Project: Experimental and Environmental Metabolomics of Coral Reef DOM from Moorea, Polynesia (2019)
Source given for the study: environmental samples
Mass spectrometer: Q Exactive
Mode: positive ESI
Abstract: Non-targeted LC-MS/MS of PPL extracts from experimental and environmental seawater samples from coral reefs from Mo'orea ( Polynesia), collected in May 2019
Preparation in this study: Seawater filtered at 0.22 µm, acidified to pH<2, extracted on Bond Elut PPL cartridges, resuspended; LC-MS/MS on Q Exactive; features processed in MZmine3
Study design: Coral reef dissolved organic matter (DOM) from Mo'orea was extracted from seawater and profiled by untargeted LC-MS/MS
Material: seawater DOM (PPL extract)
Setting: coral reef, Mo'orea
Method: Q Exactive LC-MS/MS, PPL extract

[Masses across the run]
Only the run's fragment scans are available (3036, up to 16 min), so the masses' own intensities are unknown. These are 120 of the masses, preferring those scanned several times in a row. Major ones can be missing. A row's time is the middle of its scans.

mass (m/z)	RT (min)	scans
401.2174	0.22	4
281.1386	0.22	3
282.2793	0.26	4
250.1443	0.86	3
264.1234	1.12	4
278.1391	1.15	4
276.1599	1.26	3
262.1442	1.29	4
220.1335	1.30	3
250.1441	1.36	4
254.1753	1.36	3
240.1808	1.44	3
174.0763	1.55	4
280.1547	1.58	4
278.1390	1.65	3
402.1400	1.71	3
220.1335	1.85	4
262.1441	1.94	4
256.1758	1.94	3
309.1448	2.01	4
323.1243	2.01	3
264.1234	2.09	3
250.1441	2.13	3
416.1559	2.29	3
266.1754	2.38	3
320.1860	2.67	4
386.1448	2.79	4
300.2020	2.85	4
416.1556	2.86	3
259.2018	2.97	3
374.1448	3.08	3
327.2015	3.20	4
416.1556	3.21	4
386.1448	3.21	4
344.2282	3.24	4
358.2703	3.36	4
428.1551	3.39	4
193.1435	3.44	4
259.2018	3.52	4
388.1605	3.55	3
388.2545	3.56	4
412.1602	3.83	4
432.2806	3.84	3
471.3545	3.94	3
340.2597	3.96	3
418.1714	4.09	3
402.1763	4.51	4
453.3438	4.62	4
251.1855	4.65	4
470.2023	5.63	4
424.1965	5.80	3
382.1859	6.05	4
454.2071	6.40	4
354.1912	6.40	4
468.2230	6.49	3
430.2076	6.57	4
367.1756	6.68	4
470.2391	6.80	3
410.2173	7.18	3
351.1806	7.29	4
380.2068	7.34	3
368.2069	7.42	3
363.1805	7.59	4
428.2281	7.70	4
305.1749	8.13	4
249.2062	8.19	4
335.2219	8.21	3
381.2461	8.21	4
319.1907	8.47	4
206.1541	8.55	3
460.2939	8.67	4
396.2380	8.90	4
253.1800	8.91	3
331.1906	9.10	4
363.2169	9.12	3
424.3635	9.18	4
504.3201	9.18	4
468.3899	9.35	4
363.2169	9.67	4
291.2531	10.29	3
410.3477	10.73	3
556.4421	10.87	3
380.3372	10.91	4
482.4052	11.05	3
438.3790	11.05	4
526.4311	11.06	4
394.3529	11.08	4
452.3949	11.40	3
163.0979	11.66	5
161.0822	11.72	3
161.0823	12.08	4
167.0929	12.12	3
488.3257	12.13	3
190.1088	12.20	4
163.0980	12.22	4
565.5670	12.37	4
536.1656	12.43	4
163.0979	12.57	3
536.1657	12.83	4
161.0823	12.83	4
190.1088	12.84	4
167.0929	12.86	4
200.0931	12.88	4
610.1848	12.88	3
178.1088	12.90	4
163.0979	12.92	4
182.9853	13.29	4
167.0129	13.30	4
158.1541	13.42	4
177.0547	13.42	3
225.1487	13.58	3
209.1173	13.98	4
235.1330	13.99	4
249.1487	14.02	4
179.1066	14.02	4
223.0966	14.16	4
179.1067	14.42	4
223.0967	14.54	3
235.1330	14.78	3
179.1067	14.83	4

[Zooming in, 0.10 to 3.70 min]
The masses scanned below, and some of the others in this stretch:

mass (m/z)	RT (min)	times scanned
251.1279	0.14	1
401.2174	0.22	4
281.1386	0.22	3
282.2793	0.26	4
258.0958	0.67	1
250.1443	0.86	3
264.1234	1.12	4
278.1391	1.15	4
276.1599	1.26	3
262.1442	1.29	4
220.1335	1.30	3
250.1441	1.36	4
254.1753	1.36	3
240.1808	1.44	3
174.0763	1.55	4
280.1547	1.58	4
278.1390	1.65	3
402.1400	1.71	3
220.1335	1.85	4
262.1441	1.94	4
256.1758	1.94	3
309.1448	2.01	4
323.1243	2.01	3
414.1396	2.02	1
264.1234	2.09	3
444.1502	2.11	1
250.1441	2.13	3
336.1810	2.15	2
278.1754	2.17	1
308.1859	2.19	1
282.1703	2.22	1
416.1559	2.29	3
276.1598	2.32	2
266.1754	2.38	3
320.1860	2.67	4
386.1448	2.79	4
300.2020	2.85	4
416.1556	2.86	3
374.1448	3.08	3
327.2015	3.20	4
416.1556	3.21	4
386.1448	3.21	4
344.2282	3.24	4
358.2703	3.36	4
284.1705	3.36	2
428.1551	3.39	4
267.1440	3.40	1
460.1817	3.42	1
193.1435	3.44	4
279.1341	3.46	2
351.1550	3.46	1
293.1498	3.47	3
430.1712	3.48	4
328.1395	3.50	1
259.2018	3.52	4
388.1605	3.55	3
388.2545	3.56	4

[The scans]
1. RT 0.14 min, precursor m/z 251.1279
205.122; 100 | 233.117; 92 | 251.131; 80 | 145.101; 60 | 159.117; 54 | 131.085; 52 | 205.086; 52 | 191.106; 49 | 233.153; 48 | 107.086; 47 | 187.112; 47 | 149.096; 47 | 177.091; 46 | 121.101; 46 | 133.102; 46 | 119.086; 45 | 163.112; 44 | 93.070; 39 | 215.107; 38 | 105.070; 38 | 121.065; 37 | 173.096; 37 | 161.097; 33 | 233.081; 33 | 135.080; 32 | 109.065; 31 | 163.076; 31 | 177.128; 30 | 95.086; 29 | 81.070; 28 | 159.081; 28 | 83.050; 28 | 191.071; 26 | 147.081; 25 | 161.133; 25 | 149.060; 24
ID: Level 3: related to the [M+H]+ ion of Damsin, C=C1C(=O)OC2C1CCC(C)C1CCC(=O)C12C, with +O -CH2 (+1.9793 Da). That gives C14H18O4 ([M+H]+). Treat the relationship as a lead only.
Peak assignments:
  251.131: precursor
  233.117: C14H17O3+
  215.107: C14H15O2+
  205.122: C13H17O2+
  191.106: C12H15O2+
  191.071: C11H11O3+
  187.112: C13H15O+
  177.128: C12H17O+
  177.091: C11H13O2+
  173.096: C12H13O+
  163.112: C11H15O+
  163.076: C10H11O2+
  161.133: C12H17+
  161.097: C11H13O+
  159.117: C12H15+
  159.081: C11H11O+
  149.096: C10H13O+
  149.060: C9H9O2+
  147.081: C10H11O+
  145.101: C11H13+
  135.080: C9H11O+
  133.102: C10H13+
  131.085: C10H11+
  121.101: C9H13+
  121.065: C8H9O+
  119.086: C9H11+
  109.065: C7H9O+
  107.086: C8H11+
  105.070: C8H9+
  95.086: C7H11+
  93.070: C7H9+
  83.050: C5H7O+
  81.070: C6H9+

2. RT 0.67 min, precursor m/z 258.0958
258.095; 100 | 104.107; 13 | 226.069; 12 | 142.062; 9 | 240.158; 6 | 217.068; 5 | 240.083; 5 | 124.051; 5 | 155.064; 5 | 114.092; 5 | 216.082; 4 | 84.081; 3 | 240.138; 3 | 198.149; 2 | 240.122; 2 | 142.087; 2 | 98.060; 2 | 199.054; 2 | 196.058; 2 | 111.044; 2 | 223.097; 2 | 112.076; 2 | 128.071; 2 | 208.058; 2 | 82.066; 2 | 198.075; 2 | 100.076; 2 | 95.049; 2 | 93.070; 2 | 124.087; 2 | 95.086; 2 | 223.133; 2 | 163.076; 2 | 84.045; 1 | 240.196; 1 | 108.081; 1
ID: Mass differences fit CH4O to 226.069, C2H4O2 to 198.075. By mass alone: 142.087 C7H12NO2+, 142.062 C5H8N3O2+, 128.071 C6H10NO2+, 124.087 C6H10N3+, 124.051 C5H6N3O+, 114.092 C6H12NO+, 112.076 C6H10NO+, 111.044 C6H7O2+, 108.081 C7H10N+, 104.107 C5H14NO+, 100.076 C5H10NO+, 98.060 C5H8NO+, 95.086 C7H11+, 95.049 C6H7O+, 93.070 C7H9+, 84.081 C5H10N+, 84.045 C4H6NO+. Commonly read as 104.107 (choline), 84.081 (lysine or pipecolate immonium), though other structures fit.

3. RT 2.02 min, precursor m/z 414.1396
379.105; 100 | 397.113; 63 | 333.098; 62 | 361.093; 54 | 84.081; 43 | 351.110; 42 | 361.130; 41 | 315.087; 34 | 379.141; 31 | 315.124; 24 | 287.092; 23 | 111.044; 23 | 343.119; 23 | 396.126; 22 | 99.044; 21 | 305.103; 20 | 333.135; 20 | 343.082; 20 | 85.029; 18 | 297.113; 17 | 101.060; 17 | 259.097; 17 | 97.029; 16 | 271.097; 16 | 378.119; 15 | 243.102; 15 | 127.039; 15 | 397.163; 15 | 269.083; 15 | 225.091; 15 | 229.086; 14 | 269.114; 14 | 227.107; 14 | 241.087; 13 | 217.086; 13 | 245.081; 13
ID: Composition C18H24NO10+; not identified further.
Peak assignments:
  397.113: C18H21O10+
  378.119: C18H20NO8+
  361.093: C18H17O8+
  343.082: C18H15O7+
  333.098: C17H17O7+
  315.087: C17H15O6+
  305.103: C16H17O6+
  287.092: C16H15O5+
  271.097: C16H15O4+
  259.097: C15H15O4+
  245.081: C14H13O4+
  243.102: C15H15O3+
  241.087: C15H13O3+
  229.086: C14H13O3+
  227.107: C15H15O2+
  225.091: C15H13O2+
  217.086: C13H13O3+
  127.039: C6H7O3+
  111.044: C6H7O2+
  101.060: C5H9O2+
  99.044: C5H7O2+
  97.029: C5H5O2+
  85.029: C4H5O2+

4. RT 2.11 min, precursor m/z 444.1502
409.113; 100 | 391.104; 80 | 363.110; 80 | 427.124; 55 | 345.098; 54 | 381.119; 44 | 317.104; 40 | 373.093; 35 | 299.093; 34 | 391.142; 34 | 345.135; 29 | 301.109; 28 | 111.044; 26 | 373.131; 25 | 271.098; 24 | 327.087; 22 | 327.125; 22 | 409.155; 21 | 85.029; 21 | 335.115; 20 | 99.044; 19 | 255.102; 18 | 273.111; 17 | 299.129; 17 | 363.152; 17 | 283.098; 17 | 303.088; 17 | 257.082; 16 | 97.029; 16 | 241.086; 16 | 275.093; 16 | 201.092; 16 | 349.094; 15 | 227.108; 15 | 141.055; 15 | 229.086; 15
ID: C19H26NO11+; most likely C19H22O11 as [M+NH4]+. No structure assigned.

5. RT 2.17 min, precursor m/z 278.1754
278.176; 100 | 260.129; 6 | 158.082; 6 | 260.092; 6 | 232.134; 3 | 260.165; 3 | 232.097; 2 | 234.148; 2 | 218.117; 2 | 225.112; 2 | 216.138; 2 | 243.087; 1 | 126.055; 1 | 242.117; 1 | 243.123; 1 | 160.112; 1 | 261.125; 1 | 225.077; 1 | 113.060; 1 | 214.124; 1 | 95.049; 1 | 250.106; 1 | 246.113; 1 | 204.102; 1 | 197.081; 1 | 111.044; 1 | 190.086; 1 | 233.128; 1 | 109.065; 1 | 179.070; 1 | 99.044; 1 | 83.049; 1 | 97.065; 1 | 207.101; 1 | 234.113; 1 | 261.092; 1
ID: Tentative composition C16H24NO3+.
Peak assignments:
  278.176: precursor
  260.165: C16H22NO2+
  234.113: C13H16NO3+
  232.134: C14H18NO2+
  218.117: C13H16NO2+
  216.138: C14H18NO+
  214.124: C14H16NO+
  204.102: C12H14NO2+
  190.086: C11H12NO2+
  179.070: C10H11O3+
  160.112: C11H14N+
  158.082: C7H12NO3+
  126.055: C6H8NO2+
  113.060: C6H9O2+
  111.044: C6H7O2+
  109.065: C7H9O+
  99.044: C5H7O2+
  97.065: C6H9O+
  95.049: C6H7O+
  83.049: C5H7O+

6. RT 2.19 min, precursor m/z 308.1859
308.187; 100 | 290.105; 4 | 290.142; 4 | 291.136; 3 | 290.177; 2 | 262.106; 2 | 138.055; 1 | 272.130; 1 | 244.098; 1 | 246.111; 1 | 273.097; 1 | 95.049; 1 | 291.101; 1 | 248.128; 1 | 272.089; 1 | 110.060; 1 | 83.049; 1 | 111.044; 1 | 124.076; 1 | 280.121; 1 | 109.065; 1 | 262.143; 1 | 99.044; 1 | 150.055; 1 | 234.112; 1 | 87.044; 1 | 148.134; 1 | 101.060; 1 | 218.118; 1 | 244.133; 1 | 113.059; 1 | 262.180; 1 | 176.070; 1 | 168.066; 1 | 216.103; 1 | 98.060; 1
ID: Tentative composition C17H26NO4+. This scan alone may not settle the call.

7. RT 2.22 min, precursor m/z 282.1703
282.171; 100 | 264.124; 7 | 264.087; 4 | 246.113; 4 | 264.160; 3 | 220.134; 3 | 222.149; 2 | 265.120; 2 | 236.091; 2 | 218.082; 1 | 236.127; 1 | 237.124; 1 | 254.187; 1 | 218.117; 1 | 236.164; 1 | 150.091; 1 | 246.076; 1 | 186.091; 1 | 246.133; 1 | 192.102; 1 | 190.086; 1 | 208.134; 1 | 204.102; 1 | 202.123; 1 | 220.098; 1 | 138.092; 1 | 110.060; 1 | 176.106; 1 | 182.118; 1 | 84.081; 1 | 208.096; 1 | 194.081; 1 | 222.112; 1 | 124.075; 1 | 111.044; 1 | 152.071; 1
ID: C15H24NO4+; most likely C15H23NO4 as [M+H]+. No structure assigned.

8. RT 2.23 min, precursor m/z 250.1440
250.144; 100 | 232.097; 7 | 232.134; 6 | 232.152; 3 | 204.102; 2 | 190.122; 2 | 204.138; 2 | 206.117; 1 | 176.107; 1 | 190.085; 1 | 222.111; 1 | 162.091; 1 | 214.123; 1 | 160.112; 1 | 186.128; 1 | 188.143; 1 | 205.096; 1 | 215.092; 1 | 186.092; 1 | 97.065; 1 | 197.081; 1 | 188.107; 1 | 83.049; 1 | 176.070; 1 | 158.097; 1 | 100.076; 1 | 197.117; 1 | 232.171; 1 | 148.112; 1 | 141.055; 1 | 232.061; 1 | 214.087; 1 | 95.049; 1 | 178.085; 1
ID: Composition C14H20NO3+; not identified further.
Peak assignments:
  250.144: precursor
  232.134: C14H18NO2+
  214.123: C14H16NO+
  206.117: C12H16NO2+
  204.138: C13H18NO+
  204.102: C12H14NO2+
  197.117: C11H17O3+
  190.122: C12H16NO+
  188.143: C13H18N+
  188.107: C12H14NO+
  186.128: C13H16N+
  186.092: C12H12NO+
  176.107: C11H14NO+
  176.070: C10H10NO2+
  162.091: C10H12NO+
  160.112: C11H14N+
  158.097: C11H12N+
  148.112: C10H14N+
  141.055: C7H9O3+
  100.076: C5H10NO+
  97.065: C6H9O+
  95.049: C6H7O+
  83.049: C5H7O+

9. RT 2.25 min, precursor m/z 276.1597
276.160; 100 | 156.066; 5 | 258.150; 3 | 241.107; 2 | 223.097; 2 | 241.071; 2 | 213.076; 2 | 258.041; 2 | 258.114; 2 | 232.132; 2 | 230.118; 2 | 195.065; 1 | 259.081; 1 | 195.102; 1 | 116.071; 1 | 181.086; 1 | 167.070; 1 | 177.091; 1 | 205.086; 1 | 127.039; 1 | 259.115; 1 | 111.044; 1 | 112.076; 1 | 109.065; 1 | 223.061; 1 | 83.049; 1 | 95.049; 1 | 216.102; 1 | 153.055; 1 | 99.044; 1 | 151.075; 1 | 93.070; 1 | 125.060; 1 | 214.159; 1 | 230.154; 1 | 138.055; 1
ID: Tentative composition C16H22NO3+.
Peak assignments:
  276.160: precursor
  230.154: C15H20NO+
  230.118: C14H16NO2+
  216.102: C13H14NO2+
  214.159: C15H20N+
  205.086: C12H13O3+
  195.102: C11H15O3+
  181.086: C10H13O3+
  177.091: C11H13O2+
  167.070: C9H11O3+
  156.066: C7H10NO3+
  153.055: C8H9O3+
  151.075: C9H11O2+
  138.055: C7H8NO2+
  127.039: C6H7O3+
  125.060: C7H9O2+
  116.071: C5H10NO2+
  112.076: C6H10NO+
  111.044: C6H7O2+
  109.065: C7H9O+
  99.044: C5H7O2+
  95.049: C6H7O+
  93.070: C7H9+
  83.049: C5H7O+

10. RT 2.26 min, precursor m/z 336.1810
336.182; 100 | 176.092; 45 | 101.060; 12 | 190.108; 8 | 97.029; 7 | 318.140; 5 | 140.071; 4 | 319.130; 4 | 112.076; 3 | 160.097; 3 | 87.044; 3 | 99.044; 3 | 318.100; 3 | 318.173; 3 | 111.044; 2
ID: Formula candidates: C18H26NO5+, score 0.89. Top candidate: [M+H]+ of C18H25NO5. If C18H26NO5+: assigned ions: 190.108 C8H16NO4+, 176.092 C7H14NO4+, 160.097 C7H14NO3+, 140.071 C7H10NO2+, 112.076 C6H10NO+, 111.044 C6H7O2+, 101.060 C5H9O2+, 99.044 C5H7O2+, 97.029 C5H5O2+, 87.044 C4H7O2+.

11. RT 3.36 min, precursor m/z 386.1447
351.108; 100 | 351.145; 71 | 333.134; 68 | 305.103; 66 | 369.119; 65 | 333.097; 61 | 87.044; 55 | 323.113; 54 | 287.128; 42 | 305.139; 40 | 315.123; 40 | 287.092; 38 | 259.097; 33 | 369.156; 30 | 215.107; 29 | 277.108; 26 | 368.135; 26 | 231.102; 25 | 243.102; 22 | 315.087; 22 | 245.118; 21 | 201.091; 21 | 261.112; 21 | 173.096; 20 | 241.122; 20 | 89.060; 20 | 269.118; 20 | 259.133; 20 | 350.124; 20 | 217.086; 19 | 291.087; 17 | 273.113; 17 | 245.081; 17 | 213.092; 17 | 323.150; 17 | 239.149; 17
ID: Composition C17H24NO9+; not identified further.
Peak assignments:
  368.135: C17H22NO8+
  351.108: C17H19O8+
  350.124: C17H20NO7+
  333.097: C17H17O7+
  323.113: C16H19O7+
  315.087: C17H15O6+
  305.103: C16H17O6+
  291.087: C15H15O6+
  287.092: C16H15O5+
  277.108: C15H17O5+
  273.113: C16H17O4+
  261.112: C15H17O4+
  259.133: C16H19O3+
  259.097: C15H15O4+
  245.118: C15H17O3+
  245.081: C14H13O4+
  243.102: C15H15O3+
  241.122: C16H17O2+
  231.102: C14H15O3+
  217.086: C13H13O3+
  215.107: C14H15O2+
  213.092: C14H13O2+
  201.091: C13H13O2+
  173.096: C12H13O+
  89.060: C4H9O2+
  87.044: C4H7O2+

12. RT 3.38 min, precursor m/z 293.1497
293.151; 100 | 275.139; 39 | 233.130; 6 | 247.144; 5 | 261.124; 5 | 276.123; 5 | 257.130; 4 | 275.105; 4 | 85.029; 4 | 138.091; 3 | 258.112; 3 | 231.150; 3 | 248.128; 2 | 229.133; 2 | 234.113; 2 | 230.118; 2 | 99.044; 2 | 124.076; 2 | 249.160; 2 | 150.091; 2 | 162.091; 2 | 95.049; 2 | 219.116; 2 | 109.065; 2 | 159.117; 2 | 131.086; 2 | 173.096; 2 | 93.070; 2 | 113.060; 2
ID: Composition C15H21N2O4+; not identified further.
Peak assignments:
  293.151: precursor
  276.123: C15H18NO4+
  275.139: C15H19N2O3+
  261.124: C14H17N2O3+
  258.112: C15H16NO3+
  249.160: C14H21N2O2+
  248.128: C14H18NO3+
  247.144: C14H19N2O2+
  234.113: C13H16NO3+
  231.150: C14H19N2O+
  230.118: C14H16NO2+
  229.133: C14H17N2O+
  173.096: C12H13O+
  162.091: C10H12NO+
  159.117: C12H15+
  150.091: C9H12NO+
  138.091: C8H12NO+
  131.086: C10H11+
  124.076: C7H10NO+
  113.060: C6H9O2+
  109.065: C7H9O+
  99.044: C5H7O2+
  95.049: C6H7O+
  93.070: C7H9+
  85.029: C4H5O2+

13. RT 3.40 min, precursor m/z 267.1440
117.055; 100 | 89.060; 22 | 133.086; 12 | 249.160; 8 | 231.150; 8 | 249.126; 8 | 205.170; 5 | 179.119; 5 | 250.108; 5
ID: C11H23O7+; most likely C11H22O7 as [M+H]+. No structure assigned. Likely class: Carboxylic acids and derivatives.
Possible structures for C11H22O7 [M+H]+ (probability):
  COC(=O)COCCOCCOCCOCCO 22%
  something else 78%
Peak assignments:
  133.086: C6H13O3+
  117.055: C5H9O3+
  89.060: C4H9O2+

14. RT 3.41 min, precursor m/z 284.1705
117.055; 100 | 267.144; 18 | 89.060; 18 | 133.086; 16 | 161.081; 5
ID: Elutes with scan 13, and the two masses fit one molecule, C11H22O7, as [M+H]+ there and [M+NH4]+ here. [M+NH4]+ of C11H22O7; best candidate, uncertain: COC(=O)COCCOCCOCCOCCO. Likely class: Carboxylic acids and derivatives.
Possible structures for C11H22O7 [M+NH4]+ (probability):
  COC(=O)COCCOCCOCCOCCO 69%
  something else 31%
Peak assignments:
  267.144: C11H23O7+
  133.086: C6H13O3+
  117.055: C5H9O3+
  89.060: C4H9O2+

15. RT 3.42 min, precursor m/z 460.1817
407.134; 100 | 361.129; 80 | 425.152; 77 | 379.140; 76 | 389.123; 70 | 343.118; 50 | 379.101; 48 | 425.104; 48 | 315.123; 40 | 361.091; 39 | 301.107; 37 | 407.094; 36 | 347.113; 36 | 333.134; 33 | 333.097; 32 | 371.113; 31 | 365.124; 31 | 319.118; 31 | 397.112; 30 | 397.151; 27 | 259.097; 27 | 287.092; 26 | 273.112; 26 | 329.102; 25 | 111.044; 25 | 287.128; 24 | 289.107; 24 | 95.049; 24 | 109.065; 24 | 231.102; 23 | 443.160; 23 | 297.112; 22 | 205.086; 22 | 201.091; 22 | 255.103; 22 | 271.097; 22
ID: C20H30NO11+; most likely C20H26O11 as [M+NH4]+. No structure assigned.
Peak assignments:
  407.134: C20H23O9+
  397.112: C18H21O10+
  389.123: C20H21O8+
  379.140: C19H23O8+
  371.113: C20H19O7+
  365.124: C18H21O8+
  361.129: C19H21O7+
  347.113: C18H19O7+
  343.118: C19H19O6+
  333.134: C18H21O6+
  333.097: C17H17O7+
  329.102: C18H17O6+
  319.118: C17H19O6+
  315.123: C18H19O5+
  301.107: C17H17O5+
  297.112: C18H17O4+
  287.128: C17H19O4+
  231.102: C14H15O3+
  205.086: C12H13O3+
  201.091: C13H13O2+
  111.044: C6H7O2+
  109.065: C7H9O+
  95.049: C6H7O+

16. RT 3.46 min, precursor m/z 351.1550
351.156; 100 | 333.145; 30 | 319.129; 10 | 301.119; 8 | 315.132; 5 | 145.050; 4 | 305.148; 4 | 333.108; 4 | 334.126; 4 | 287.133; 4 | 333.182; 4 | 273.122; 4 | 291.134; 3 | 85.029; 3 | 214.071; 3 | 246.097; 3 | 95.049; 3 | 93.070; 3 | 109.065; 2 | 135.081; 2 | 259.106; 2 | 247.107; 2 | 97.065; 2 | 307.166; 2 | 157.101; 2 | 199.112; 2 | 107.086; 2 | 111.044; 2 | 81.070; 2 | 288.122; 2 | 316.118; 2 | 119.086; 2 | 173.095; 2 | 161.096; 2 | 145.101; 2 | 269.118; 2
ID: Tentative composition C17H23N2O6+.
Peak assignments:
  351.156: precursor
  333.145: C17H21N2O5+
  319.129: C16H19N2O5+
  316.118: C17H18NO5+
  307.166: C16H23N2O4+
  301.119: C16H17N2O4+
  291.134: C15H19N2O4+
  273.122: C12H19NO6+•
  247.107: C13H15N2O3+
  246.097: C10H16NO6+
  214.071: C9H12NO5+
  199.112: C14H15O+
  173.095: C12H13O+
  161.096: C11H13O+
  157.101: C12H13+
  145.101: C11H13+
  145.050: C6H9O4+
  135.081: C9H11O+
  119.086: C9H11+
  111.044: C6H7O2+
  109.065: C7H9O+
  107.086: C8H11+
  97.065: C6H9O+
  95.049: C6H7O+
  93.070: C7H9+
  85.029: C4H5O2+
  81.070: C6H9+

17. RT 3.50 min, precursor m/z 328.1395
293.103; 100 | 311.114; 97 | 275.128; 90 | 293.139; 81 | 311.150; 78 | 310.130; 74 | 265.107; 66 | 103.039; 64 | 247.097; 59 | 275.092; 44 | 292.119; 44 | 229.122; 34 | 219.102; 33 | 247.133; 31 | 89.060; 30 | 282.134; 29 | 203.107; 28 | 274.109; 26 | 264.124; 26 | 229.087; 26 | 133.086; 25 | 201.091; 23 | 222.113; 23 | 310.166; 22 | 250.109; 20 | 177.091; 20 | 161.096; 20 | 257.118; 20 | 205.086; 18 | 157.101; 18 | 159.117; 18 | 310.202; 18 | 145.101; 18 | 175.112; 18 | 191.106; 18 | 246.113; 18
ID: Composition C15H22NO7+; not identified further.
Peak assignments:
  311.114: C15H19O7+
  293.103: C15H17O6+
  282.134: C14H20NO5+
  275.092: C15H15O5+
  274.109: C15H16NO4+
  265.107: C14H17O5+
  264.124: C14H18NO4+
  247.097: C14H15O4+
  246.113: C14H16NO3+
  229.087: C14H13O3+
  222.113: C12H16NO3+
  219.102: C13H15O3+
  205.086: C12H13O3+
  203.107: C13H15O2+
  201.091: C13H13O2+
  191.106: C12H15O2+
  177.091: C11H13O2+
  175.112: C12H15O+
  161.096: C11H13O+
  159.117: C12H15+
  157.101: C12H13+
  145.101: C11H13+
  133.086: C6H13O3+
  103.039: C4H7O3+
  89.060: C4H9O2+

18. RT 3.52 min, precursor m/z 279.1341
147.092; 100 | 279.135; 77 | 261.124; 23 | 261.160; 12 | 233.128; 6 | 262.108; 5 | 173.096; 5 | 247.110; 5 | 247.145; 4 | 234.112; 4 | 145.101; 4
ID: C14H19N2O4+; most likely C14H18N2O4 as [M+H]+. No structure assigned.
Possible structures for C14H18N2O4 [M+H]+ (probability):
  alpha-ribazole, Cc1cc2ncn(C3OC(CO)C(O)C3O)c2cc1C 12%
  something else 88%
Peak assignments:
  279.135: precursor
  262.108: C14H16NO4+
  261.124: C14H17N2O3+
  234.112: C13H16NO3+
  233.128: C13H17N2O2+
  173.096: C12H13O+
  147.092: C9H11N2+
  145.101: C11H13+

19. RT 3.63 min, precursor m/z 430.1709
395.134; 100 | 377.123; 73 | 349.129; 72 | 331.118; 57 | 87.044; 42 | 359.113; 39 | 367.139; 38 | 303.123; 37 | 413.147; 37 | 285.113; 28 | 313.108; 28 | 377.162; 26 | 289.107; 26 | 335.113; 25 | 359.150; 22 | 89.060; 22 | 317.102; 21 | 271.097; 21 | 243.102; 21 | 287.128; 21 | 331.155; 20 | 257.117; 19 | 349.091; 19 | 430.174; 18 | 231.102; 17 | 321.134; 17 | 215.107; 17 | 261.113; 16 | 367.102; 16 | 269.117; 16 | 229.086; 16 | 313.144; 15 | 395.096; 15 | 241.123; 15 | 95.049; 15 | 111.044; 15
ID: C19H28NO10+; most likely C19H24O10 as [M+NH4]+. No structure assigned.
Peak assignments:
  430.174: precursor
  395.134: C19H23O9+
  377.123: C19H21O8+
  367.139: C18H23O8+
  367.102: C17H19O9+
  359.113: C19H19O7+
  349.129: C18H21O7+
  349.091: C17H17O8+
  335.113: C17H19O7+
  331.118: C18H19O6+
  321.134: C17H21O6+
  317.102: C17H17O6+
  313.108: C18H17O5+
  303.123: C17H19O5+
  289.107: C16H17O5+
  287.128: C17H19O4+
  285.113: C17H17O4+
  271.097: C16H15O4+
  269.117: C17H17O3+
  261.113: C15H17O4+
  257.117: C16H17O3+
  241.123: C16H17O2+
  231.102: C14H15O3+
  229.086: C14H13O3+
  215.107: C14H15O2+
  111.044: C6H7O2+
  95.049: C6H7O+
  89.060: C4H9O2+
  87.044: C4H7O2+

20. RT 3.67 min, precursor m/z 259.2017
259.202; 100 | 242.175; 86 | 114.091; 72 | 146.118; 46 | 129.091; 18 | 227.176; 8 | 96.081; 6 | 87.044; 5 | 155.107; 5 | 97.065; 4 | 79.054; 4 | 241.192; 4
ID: C13H27N2O3+; most likely C13H26N2O3 as [M+H]+. No structure assigned. Likely class: Fatty Acyls.
Possible structures for C13H26N2O3 [M+H]+ (probability):
  methyl 6-(6-aminohexanoylamino)hexanoate, COC(=O)CCCCCNC(=O)CCCCCN (in silico) 21%
  something else 79%
Peak assignments:
  259.202: precursor
  242.175: C13H24NO3+
  241.192: C13H25N2O2+
  227.176: C12H23N2O2+
  155.107: C9H15O2+
  146.118: C7H16NO2+
  129.091: C7H13O2+
  114.091: C6H12NO+
  97.065: C6H9O+
  96.081: C6H10N+
  87.044: C4H7O2+
  79.054: C6H7+

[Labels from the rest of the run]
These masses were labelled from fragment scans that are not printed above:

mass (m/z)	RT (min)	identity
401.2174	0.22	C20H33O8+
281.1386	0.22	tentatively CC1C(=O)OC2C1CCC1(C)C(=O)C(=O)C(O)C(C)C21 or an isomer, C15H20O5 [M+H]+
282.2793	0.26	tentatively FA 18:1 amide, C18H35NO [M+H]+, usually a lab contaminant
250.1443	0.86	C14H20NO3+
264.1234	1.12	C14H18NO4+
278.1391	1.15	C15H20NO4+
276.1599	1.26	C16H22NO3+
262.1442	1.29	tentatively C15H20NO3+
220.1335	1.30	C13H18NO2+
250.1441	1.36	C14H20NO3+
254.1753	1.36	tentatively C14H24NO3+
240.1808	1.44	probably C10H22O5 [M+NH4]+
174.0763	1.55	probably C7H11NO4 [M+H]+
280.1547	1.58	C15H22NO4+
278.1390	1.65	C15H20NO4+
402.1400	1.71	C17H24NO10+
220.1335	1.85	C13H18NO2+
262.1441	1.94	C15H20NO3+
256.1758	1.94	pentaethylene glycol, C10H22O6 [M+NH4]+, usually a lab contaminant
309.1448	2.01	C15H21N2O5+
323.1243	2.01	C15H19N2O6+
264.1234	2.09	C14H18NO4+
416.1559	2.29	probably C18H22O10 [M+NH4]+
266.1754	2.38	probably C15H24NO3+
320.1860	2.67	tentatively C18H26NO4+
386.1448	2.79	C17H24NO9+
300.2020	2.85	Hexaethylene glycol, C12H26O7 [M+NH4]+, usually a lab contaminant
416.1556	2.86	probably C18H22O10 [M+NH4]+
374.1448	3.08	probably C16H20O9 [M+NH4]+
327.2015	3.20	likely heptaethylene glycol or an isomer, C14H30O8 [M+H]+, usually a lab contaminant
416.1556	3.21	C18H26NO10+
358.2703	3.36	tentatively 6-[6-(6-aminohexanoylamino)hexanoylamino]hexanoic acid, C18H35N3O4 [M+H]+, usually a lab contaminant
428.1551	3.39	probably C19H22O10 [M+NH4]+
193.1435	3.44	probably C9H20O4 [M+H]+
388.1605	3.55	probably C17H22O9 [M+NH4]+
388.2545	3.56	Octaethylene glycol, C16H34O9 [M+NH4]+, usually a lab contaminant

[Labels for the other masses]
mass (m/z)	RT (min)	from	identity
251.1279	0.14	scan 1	probably C14H18O4 [M+H]+
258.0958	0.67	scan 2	unassigned
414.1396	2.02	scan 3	C18H24NO10+
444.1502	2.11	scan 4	probably C19H22O11 [M+NH4]+
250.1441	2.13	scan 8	C14H20NO3+
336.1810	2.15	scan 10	unassigned
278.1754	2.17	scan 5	tentatively C16H24NO3+
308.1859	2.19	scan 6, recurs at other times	tentatively C17H26NO4+ (perhaps background, or a peak's tail)
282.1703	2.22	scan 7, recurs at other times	probably C15H23NO4 [M+H]+ (perhaps background, or a peak's tail)
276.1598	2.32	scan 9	tentatively C16H22NO3+
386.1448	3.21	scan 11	C17H24NO9+
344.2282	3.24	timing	probably [M+NH4]+ of the molecule that gives 327.2015 (likely heptaethylene glycol or an isomer), usually a lab contaminant
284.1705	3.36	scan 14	tentatively COC(=O)COCCOCCOCCOCCO, C11H22O7 [M+NH4]+, usually a lab contaminant
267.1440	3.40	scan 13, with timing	probably [M+H]+ of the molecule that gives 284.1705 (tentatively COC(=O)COCCOCCOCCOCCO), usually a lab contaminant
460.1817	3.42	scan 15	probably C20H26O11 [M+NH4]+
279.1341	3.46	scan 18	probably C14H18N2O4 [M+H]+
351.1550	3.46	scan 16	tentatively C17H23N2O6+
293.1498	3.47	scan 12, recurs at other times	C15H21N2O4+ (perhaps background, or a peak's tail)
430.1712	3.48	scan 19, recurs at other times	probably C19H24O10 [M+NH4]+ (perhaps background, or a peak's tail)
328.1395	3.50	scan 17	C15H22NO7+
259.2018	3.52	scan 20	probably C13H26N2O3 [M+H]+

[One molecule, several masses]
- At 3.20 min, 2 masses probably come from one molecule, likely heptaethylene glycol or an isomer (C14H30O8), usually a lab contaminant: 327.2015 [M+H]+ and 344.2282 [M+NH4]+.
- At 3.36 min, 2 masses probably come from one molecule, tentatively COC(=O)COCCOCCOCCOCCO (C11H22O7), usually a lab contaminant: 284.1705 [M+NH4]+ and 267.1440 [M+H]+.